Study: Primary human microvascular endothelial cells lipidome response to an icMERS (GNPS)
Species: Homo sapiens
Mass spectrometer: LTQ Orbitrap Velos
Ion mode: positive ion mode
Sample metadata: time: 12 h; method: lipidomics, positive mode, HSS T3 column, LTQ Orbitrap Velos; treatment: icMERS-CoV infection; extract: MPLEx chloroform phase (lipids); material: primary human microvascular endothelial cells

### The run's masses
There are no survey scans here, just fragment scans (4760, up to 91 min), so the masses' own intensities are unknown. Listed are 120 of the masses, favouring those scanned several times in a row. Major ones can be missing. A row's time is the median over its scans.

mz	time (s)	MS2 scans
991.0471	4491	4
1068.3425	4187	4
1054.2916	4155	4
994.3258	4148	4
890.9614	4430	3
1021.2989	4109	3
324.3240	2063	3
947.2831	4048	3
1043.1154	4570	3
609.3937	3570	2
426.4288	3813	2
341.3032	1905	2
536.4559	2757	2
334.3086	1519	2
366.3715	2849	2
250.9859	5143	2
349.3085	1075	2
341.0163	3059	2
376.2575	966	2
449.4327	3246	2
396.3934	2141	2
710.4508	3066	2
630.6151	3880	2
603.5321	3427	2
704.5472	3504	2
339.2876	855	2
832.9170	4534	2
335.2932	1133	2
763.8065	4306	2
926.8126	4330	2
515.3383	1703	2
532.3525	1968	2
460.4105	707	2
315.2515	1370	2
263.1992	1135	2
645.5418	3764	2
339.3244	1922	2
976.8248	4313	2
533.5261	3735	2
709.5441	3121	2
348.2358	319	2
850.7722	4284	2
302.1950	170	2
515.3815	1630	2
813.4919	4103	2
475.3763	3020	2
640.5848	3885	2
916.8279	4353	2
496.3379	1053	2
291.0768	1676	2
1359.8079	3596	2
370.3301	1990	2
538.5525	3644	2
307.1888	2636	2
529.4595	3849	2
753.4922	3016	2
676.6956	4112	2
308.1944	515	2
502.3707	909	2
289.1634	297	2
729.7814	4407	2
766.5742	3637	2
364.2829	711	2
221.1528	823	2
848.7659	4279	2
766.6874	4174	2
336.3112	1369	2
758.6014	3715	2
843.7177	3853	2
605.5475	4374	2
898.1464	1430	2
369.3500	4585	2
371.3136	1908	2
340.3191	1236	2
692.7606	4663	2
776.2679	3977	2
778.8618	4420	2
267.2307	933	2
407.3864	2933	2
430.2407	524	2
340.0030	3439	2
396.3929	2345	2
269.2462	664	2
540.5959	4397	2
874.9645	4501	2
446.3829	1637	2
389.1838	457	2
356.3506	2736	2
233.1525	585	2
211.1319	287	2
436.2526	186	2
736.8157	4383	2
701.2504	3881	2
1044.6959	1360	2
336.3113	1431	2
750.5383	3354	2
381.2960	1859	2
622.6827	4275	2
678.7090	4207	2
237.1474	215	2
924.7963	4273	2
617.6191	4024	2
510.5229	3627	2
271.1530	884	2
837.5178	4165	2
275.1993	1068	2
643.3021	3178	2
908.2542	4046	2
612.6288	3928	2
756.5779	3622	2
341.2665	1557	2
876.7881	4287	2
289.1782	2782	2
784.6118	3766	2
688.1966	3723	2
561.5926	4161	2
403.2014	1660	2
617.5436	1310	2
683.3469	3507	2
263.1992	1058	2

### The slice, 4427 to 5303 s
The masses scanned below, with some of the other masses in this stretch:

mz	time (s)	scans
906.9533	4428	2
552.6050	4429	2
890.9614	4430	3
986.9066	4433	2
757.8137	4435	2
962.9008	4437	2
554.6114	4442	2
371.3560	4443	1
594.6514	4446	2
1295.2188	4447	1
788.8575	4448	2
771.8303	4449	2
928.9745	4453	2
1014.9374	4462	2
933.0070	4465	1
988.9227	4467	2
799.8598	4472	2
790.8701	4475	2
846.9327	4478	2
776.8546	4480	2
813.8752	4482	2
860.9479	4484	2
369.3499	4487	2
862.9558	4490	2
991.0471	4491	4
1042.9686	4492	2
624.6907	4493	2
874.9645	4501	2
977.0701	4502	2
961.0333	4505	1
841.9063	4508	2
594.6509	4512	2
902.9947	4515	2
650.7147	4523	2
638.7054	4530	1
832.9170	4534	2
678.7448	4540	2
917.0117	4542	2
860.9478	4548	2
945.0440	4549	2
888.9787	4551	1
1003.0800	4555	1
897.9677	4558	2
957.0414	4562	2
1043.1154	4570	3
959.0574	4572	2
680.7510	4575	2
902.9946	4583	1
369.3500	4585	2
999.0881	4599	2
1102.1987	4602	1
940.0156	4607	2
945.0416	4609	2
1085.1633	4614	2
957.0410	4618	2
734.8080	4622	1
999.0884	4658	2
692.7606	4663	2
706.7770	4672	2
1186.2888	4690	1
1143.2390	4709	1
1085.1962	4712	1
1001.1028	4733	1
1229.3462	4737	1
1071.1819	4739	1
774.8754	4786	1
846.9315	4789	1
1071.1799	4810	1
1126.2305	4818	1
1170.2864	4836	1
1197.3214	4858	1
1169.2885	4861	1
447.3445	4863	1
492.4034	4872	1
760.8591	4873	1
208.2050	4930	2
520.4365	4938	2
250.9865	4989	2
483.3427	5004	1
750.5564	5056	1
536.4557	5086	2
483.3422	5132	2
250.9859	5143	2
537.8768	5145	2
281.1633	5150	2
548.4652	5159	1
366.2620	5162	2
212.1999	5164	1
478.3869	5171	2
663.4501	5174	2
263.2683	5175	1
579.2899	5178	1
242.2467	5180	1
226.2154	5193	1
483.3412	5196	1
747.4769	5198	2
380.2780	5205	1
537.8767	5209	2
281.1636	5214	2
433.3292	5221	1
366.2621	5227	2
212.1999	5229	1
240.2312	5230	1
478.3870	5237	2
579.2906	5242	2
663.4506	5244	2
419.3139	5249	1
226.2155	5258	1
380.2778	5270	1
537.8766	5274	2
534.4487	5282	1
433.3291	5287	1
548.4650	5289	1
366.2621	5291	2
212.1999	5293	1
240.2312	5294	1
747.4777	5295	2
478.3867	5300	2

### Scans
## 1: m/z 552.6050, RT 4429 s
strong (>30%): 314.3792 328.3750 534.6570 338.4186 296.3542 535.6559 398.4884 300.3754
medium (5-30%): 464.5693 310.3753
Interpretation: The ion is C37H78NO+. This scan alone may not settle the call.

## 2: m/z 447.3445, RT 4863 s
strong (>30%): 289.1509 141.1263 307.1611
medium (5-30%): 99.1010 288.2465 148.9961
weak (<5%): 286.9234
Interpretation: Ion formula probably C28H47O4+. Much of the strong signal is not assigned to this ion.

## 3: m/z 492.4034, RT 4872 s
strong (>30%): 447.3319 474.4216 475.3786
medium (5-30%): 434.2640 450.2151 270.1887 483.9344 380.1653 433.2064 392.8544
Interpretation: Ion formula probably C30H54NO4+.

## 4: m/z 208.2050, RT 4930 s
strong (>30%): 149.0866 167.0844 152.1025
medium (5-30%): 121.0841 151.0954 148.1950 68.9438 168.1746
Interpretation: Ion formula probably C14H26N+. Much of the strong signal is not assigned to this ion.

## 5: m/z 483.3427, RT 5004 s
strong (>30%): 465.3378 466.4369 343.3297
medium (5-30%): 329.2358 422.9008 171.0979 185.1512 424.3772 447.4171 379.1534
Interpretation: Ion formula probably C29H48NaO4+. This ion alone may not settle the call.

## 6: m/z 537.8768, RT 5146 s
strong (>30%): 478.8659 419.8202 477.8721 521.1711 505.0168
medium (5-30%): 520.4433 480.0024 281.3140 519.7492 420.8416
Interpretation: Likely inorganic or metal-containing ion. This scan alone may not settle the call.

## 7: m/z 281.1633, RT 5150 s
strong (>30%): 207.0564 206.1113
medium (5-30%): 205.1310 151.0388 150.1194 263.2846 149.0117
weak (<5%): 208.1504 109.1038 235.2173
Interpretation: Ion formula probably C18H21N2O+. This scan alone may not settle the call. Much of the strong signal is not assigned to this ion.

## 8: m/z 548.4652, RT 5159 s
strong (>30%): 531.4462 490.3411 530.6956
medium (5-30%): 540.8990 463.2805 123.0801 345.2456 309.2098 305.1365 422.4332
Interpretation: Ion formula probably C34H62NO4+.

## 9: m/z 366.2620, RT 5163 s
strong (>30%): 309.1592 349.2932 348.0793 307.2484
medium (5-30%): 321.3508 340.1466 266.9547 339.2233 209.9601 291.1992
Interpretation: Ion formula probably C21H36NO4+. This scan alone may not settle the call.

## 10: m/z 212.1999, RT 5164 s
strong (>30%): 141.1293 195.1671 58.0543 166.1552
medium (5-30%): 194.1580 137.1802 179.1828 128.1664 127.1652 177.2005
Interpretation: Ion formula probably C13H26NO+. This scan alone may not settle the call. Much of the strong signal is not assigned to this ion.

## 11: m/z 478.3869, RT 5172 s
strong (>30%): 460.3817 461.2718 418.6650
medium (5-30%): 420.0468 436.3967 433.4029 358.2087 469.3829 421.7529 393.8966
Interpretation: Ion formula probably C29H52NO4+. This scan alone may not settle the call.

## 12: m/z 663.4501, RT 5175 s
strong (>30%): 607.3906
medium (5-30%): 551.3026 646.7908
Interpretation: Ion formula probably C42H64O4P+. Class: Organic phosphoric acids and derivatives.
Ranked candidates for C42H63O4P [M+H]+: Tris(2,4-di-tert-butylphenyl)phosphate, CC(C)(C)c1ccc(OP(=O)(Oc2ccc(C(C)(C)C)cc2C(C)(C)C)Oc2ccc(C(C)(C)C)cc2C(C)(C)C)c(C(C)(C)C)c1 18%; not listed 82%
Annotated peaks: 607.3906 = C38H56O4P+ (loss of C4H8)

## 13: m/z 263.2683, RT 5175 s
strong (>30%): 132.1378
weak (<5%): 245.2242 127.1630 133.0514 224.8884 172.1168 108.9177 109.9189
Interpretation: Ion formula probably C14H35N2O2+. This scan alone may not settle the call.
Annotated peaks: 132.1378 = C7H18NO+

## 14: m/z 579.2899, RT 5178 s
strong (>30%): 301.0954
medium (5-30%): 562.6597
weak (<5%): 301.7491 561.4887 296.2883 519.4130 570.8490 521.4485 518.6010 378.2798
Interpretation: Ion formula probably C32H44NaO8+. This scan alone may not settle the call. Much of the strong signal is not assigned to this ion.

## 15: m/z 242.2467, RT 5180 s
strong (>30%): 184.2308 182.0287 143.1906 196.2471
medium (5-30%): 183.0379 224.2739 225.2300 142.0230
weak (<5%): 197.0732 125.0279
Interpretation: Ion formula probably C15H32NO+. This scan alone may not settle the call. Much of the strong signal is not assigned to this ion.

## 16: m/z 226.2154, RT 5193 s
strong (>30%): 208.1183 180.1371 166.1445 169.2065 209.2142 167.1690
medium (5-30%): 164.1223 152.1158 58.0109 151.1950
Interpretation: Ion formula probably C14H28NO+. This ion alone may not settle the call. Much of the strong signal is not assigned to this ion.

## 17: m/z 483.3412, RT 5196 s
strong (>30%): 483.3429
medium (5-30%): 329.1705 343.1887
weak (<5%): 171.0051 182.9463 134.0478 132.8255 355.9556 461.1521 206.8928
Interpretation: Ion formula probably C29H48NaO4+.
Ranked candidates for C29H48O4 [M+Na]+: 1-O-decyl 2-O-(9-methyldecyl) benzene-1,2-dicarboxylate, CCCCCCCCCCOC(=O)c1ccccc1C(=O)OCCCCCCCCC(C)C 14%; not listed 86%
Annotated peaks: 483.3429 = precursor; 343.1887 = C19H28NaO4+; 329.1705 = C18H26NaO4+

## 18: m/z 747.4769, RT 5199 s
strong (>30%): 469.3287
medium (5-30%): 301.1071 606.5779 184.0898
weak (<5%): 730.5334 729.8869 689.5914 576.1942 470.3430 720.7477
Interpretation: Ion formula probably C44H68NaO8+. This scan alone may not settle the call.
Annotated peaks: 301.1071 = C17H17O5+

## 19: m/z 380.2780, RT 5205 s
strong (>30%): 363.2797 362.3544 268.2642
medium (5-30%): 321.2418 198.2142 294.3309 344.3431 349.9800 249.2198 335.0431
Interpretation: Ion formula probably C22H38NO4+.

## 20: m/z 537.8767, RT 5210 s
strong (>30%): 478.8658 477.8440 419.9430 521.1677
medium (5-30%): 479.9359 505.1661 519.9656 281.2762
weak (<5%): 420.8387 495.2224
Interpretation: Likely inorganic or metal-containing ion. This scan alone may not settle the call.

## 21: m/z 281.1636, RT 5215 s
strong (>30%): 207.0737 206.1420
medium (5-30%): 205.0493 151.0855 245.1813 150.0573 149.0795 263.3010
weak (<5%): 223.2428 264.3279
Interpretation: Ion formula probably C18H21N2O+. This scan alone may not settle the call. Much of the strong signal is not assigned to this ion.

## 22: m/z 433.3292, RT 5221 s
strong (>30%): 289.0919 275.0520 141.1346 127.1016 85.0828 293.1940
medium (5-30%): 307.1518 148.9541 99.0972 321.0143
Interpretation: Ion formula probably C27H45O4+. This scan alone may not settle the call. Much of the strong signal is not assigned to this ion.

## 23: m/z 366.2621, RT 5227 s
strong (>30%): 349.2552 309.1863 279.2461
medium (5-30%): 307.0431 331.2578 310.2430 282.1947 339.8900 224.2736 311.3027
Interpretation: Ion formula probably C21H36NO4+.

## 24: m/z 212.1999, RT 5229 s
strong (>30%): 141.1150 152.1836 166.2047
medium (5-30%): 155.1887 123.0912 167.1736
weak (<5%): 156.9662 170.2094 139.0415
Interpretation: Ion formula probably C13H26NO+.

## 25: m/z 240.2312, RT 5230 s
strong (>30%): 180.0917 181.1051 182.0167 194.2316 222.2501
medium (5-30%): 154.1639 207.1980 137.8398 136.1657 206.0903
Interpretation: Ion formula probably C15H30NO+. Much of the strong signal is not assigned to this ion.

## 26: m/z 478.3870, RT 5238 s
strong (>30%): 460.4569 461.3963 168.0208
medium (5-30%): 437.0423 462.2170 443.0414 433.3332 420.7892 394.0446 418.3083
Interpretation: Ion formula probably C29H52NO4+. This scan alone may not settle the call. Much of the strong signal is not assigned to this ion.

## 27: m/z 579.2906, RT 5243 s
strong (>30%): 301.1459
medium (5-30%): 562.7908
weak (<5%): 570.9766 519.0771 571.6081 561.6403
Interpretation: Ion formula probably C32H44NaO8+. This scan alone may not settle the call.

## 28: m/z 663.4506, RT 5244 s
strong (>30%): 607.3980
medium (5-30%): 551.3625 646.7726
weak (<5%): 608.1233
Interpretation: The ion is C42H64O4P+. This scan alone may not settle the call. Much of the strong signal is not assigned to this ion.

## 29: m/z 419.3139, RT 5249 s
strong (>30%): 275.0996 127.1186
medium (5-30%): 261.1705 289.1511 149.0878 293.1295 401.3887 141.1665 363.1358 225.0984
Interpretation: Ion formula probably C26H43O4+. This scan alone may not settle the call. Much of the strong signal is not assigned to this ion.

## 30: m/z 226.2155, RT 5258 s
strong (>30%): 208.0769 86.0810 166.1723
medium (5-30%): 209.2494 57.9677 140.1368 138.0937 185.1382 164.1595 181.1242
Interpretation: Ion formula probably C14H28NO+. This ion alone may not settle the call. Much of the strong signal is not assigned to this ion.

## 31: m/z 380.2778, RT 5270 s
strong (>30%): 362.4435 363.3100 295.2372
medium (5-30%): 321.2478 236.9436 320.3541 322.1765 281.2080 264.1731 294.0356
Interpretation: Ion formula probably C22H38NO4+. This scan alone may not settle the call.

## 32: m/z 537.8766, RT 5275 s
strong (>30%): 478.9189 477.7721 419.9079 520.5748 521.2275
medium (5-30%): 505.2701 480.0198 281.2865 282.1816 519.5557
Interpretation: Likely inorganic or metal-containing ion. This scan alone may not settle the call.

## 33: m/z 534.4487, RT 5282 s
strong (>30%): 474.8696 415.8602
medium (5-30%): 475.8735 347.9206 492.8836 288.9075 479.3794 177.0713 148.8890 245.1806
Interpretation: Ion formula probably C33H60NO4+. This scan alone may not settle the call.

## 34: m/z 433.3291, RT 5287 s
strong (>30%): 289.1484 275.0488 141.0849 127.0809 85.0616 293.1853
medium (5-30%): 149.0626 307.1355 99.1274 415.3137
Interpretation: Ion formula probably C27H45O4+. This scan alone may not settle the call. Much of the strong signal is not assigned to this ion.

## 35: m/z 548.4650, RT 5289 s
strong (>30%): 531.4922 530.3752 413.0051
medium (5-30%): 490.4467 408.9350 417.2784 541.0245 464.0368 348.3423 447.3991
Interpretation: Ion formula probably C34H62NO4+. This scan alone may not settle the call. Much of the strong signal is not assigned to this ion.

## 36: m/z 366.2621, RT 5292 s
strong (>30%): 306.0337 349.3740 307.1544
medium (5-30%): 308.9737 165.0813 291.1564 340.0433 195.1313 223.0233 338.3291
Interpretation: Ion formula probably C21H36NO4+. Much of the strong signal is not assigned to this ion.

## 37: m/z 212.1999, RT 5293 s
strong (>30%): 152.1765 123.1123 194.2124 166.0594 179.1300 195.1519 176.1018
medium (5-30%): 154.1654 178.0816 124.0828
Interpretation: Ion formula probably C13H26NO+. Much of the strong signal is not assigned to this ion.

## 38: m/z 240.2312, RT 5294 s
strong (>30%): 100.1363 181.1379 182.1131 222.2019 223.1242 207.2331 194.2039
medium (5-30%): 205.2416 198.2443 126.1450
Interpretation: Ion formula probably C15H30NO+. This scan alone may not settle the call. Much of the strong signal is not assigned to this ion.

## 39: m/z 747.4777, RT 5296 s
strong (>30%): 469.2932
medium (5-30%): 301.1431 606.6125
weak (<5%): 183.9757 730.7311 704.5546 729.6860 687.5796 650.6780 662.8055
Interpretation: Ion formula probably C44H68NaO8+.
Annotated peaks: 301.1431 = C18H21O4+

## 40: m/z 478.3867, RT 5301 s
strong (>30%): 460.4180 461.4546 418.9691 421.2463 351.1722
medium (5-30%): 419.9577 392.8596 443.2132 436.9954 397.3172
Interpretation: Ion formula probably C29H52NO4+. This scan alone may not settle the call. Much of the strong signal is not assigned to this ion.

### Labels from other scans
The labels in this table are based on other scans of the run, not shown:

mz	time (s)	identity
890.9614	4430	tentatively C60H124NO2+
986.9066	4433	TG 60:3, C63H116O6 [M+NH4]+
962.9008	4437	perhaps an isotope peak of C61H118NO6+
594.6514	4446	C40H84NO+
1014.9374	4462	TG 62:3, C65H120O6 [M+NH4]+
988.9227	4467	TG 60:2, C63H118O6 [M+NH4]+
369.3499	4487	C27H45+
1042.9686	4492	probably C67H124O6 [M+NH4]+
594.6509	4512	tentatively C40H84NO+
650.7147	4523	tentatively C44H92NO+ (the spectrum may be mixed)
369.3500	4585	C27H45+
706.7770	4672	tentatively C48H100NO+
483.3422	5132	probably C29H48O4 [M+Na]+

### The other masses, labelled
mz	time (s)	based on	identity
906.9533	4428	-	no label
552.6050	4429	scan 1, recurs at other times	probably C37H78NO+ (perhaps background, or a peak's tail)
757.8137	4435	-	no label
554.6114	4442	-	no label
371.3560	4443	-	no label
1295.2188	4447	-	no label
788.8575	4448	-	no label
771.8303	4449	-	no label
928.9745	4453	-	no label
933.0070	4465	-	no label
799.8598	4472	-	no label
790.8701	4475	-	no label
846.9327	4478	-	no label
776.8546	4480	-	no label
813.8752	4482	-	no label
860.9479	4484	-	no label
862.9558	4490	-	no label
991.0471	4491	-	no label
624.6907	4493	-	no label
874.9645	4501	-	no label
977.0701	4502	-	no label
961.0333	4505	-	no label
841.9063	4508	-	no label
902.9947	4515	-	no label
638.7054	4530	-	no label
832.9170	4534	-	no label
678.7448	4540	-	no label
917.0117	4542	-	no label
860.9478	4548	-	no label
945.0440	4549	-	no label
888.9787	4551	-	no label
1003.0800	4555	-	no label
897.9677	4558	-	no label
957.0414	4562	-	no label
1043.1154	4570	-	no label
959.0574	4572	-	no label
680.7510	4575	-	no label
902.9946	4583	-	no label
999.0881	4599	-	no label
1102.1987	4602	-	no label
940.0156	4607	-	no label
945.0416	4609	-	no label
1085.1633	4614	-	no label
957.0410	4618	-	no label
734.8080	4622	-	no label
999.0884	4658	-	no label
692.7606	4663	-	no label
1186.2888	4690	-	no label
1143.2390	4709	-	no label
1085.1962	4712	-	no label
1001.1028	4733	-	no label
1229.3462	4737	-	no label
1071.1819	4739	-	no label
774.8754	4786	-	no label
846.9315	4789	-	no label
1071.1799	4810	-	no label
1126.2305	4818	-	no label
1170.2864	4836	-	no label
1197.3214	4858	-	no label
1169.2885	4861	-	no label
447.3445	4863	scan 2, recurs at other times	tentatively C28H47O4+ (the spectrum may be mixed) (perhaps background, or a peak's tail)
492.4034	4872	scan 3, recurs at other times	tentatively C30H54NO4+ (perhaps background, or a peak's tail)
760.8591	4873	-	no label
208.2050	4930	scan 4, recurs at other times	tentatively C14H26N+ (the spectrum may be mixed) (perhaps background, or a peak's tail)
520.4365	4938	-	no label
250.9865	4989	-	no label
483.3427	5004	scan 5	tentatively C29H48NaO4+
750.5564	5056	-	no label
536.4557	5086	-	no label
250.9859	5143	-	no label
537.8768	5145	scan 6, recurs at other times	probably an inorganic or metal-containing ion (perhaps background, or a peak's tail)
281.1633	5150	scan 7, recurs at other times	tentatively C18H21N2O+ (the spectrum may be mixed) (perhaps background, or a peak's tail)
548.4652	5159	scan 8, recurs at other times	tentatively C34H62NO4+ (perhaps background, or a peak's tail)
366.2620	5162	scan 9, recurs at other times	tentatively C21H36NO4+ (perhaps background, or a peak's tail)
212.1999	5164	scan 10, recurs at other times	tentatively C13H26NO+ (the spectrum may be mixed) (perhaps background, or a peak's tail)
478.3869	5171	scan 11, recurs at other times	tentatively C29H52NO4+ (perhaps background, or a peak's tail)
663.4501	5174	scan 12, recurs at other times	tentatively C42H64O4P+ (perhaps background, or a peak's tail)
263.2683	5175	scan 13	tentatively C14H35N2O2+
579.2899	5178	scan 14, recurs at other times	tentatively C32H44NaO8+ (the spectrum may be mixed) (perhaps background, or a peak's tail)
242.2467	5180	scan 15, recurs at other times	tentatively C15H32NO+ (the spectrum may be mixed) (perhaps background, or a peak's tail)
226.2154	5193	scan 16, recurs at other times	tentatively C14H28NO+ (the spectrum may be mixed) (perhaps background, or a peak's tail)
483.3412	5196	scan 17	tentatively C29H48NaO4+
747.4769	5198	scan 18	tentatively C44H68NaO8+
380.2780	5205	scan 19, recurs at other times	tentatively C22H38NO4+ (perhaps background, or a peak's tail)
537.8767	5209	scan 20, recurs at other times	probably an inorganic or metal-containing ion (perhaps background, or a peak's tail)
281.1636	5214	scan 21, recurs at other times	tentatively C18H21N2O+ (the spectrum may be mixed) (perhaps background, or a peak's tail)
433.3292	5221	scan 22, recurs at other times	tentatively C27H45O4+ (the spectrum may be mixed) (perhaps background, or a peak's tail)
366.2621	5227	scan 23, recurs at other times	tentatively C21H36NO4+ (perhaps background, or a peak's tail)
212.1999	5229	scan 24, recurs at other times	tentatively C13H26NO+ (perhaps background, or a peak's tail)
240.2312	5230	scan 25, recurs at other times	tentatively C15H30NO+ (the spectrum may be mixed) (perhaps background, or a peak's tail)
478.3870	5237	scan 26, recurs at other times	tentatively C29H52NO4+ (the spectrum may be mixed) (perhaps background, or a peak's tail)
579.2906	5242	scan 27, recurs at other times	tentatively C32H44NaO8+ (perhaps background, or a peak's tail)
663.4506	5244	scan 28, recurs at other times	probably C42H64O4P+ (the spectrum may be mixed) (perhaps background, or a peak's tail)
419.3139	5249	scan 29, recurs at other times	tentatively C26H43O4+ (the spectrum may be mixed) (perhaps background, or a peak's tail)
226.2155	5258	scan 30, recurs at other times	tentatively C14H28NO+ (the spectrum may be mixed) (perhaps background, or a peak's tail)
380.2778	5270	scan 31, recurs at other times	tentatively C22H38NO4+ (perhaps background, or a peak's tail)
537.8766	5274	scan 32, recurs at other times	probably an inorganic or metal-containing ion (perhaps background, or a peak's tail)
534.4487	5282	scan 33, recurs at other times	tentatively C33H60NO4+ (perhaps background, or a peak's tail)
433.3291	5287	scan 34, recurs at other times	tentatively C27H45O4+ (the spectrum may be mixed) (perhaps background, or a peak's tail)
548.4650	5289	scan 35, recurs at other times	tentatively C34H62NO4+ (the spectrum may be mixed) (perhaps background, or a peak's tail)
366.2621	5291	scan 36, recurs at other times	tentatively C21H36NO4+ (the spectrum may be mixed) (perhaps background, or a peak's tail)
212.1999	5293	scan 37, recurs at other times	tentatively C13H26NO+ (the spectrum may be mixed) (perhaps background, or a peak's tail)
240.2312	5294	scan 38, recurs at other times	tentatively C15H30NO+ (the spectrum may be mixed) (perhaps background, or a peak's tail)
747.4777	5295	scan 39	tentatively C44H68NaO8+
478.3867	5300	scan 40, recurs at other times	tentatively C29H52NO4+ (the spectrum may be mixed) (perhaps background, or a peak's tail)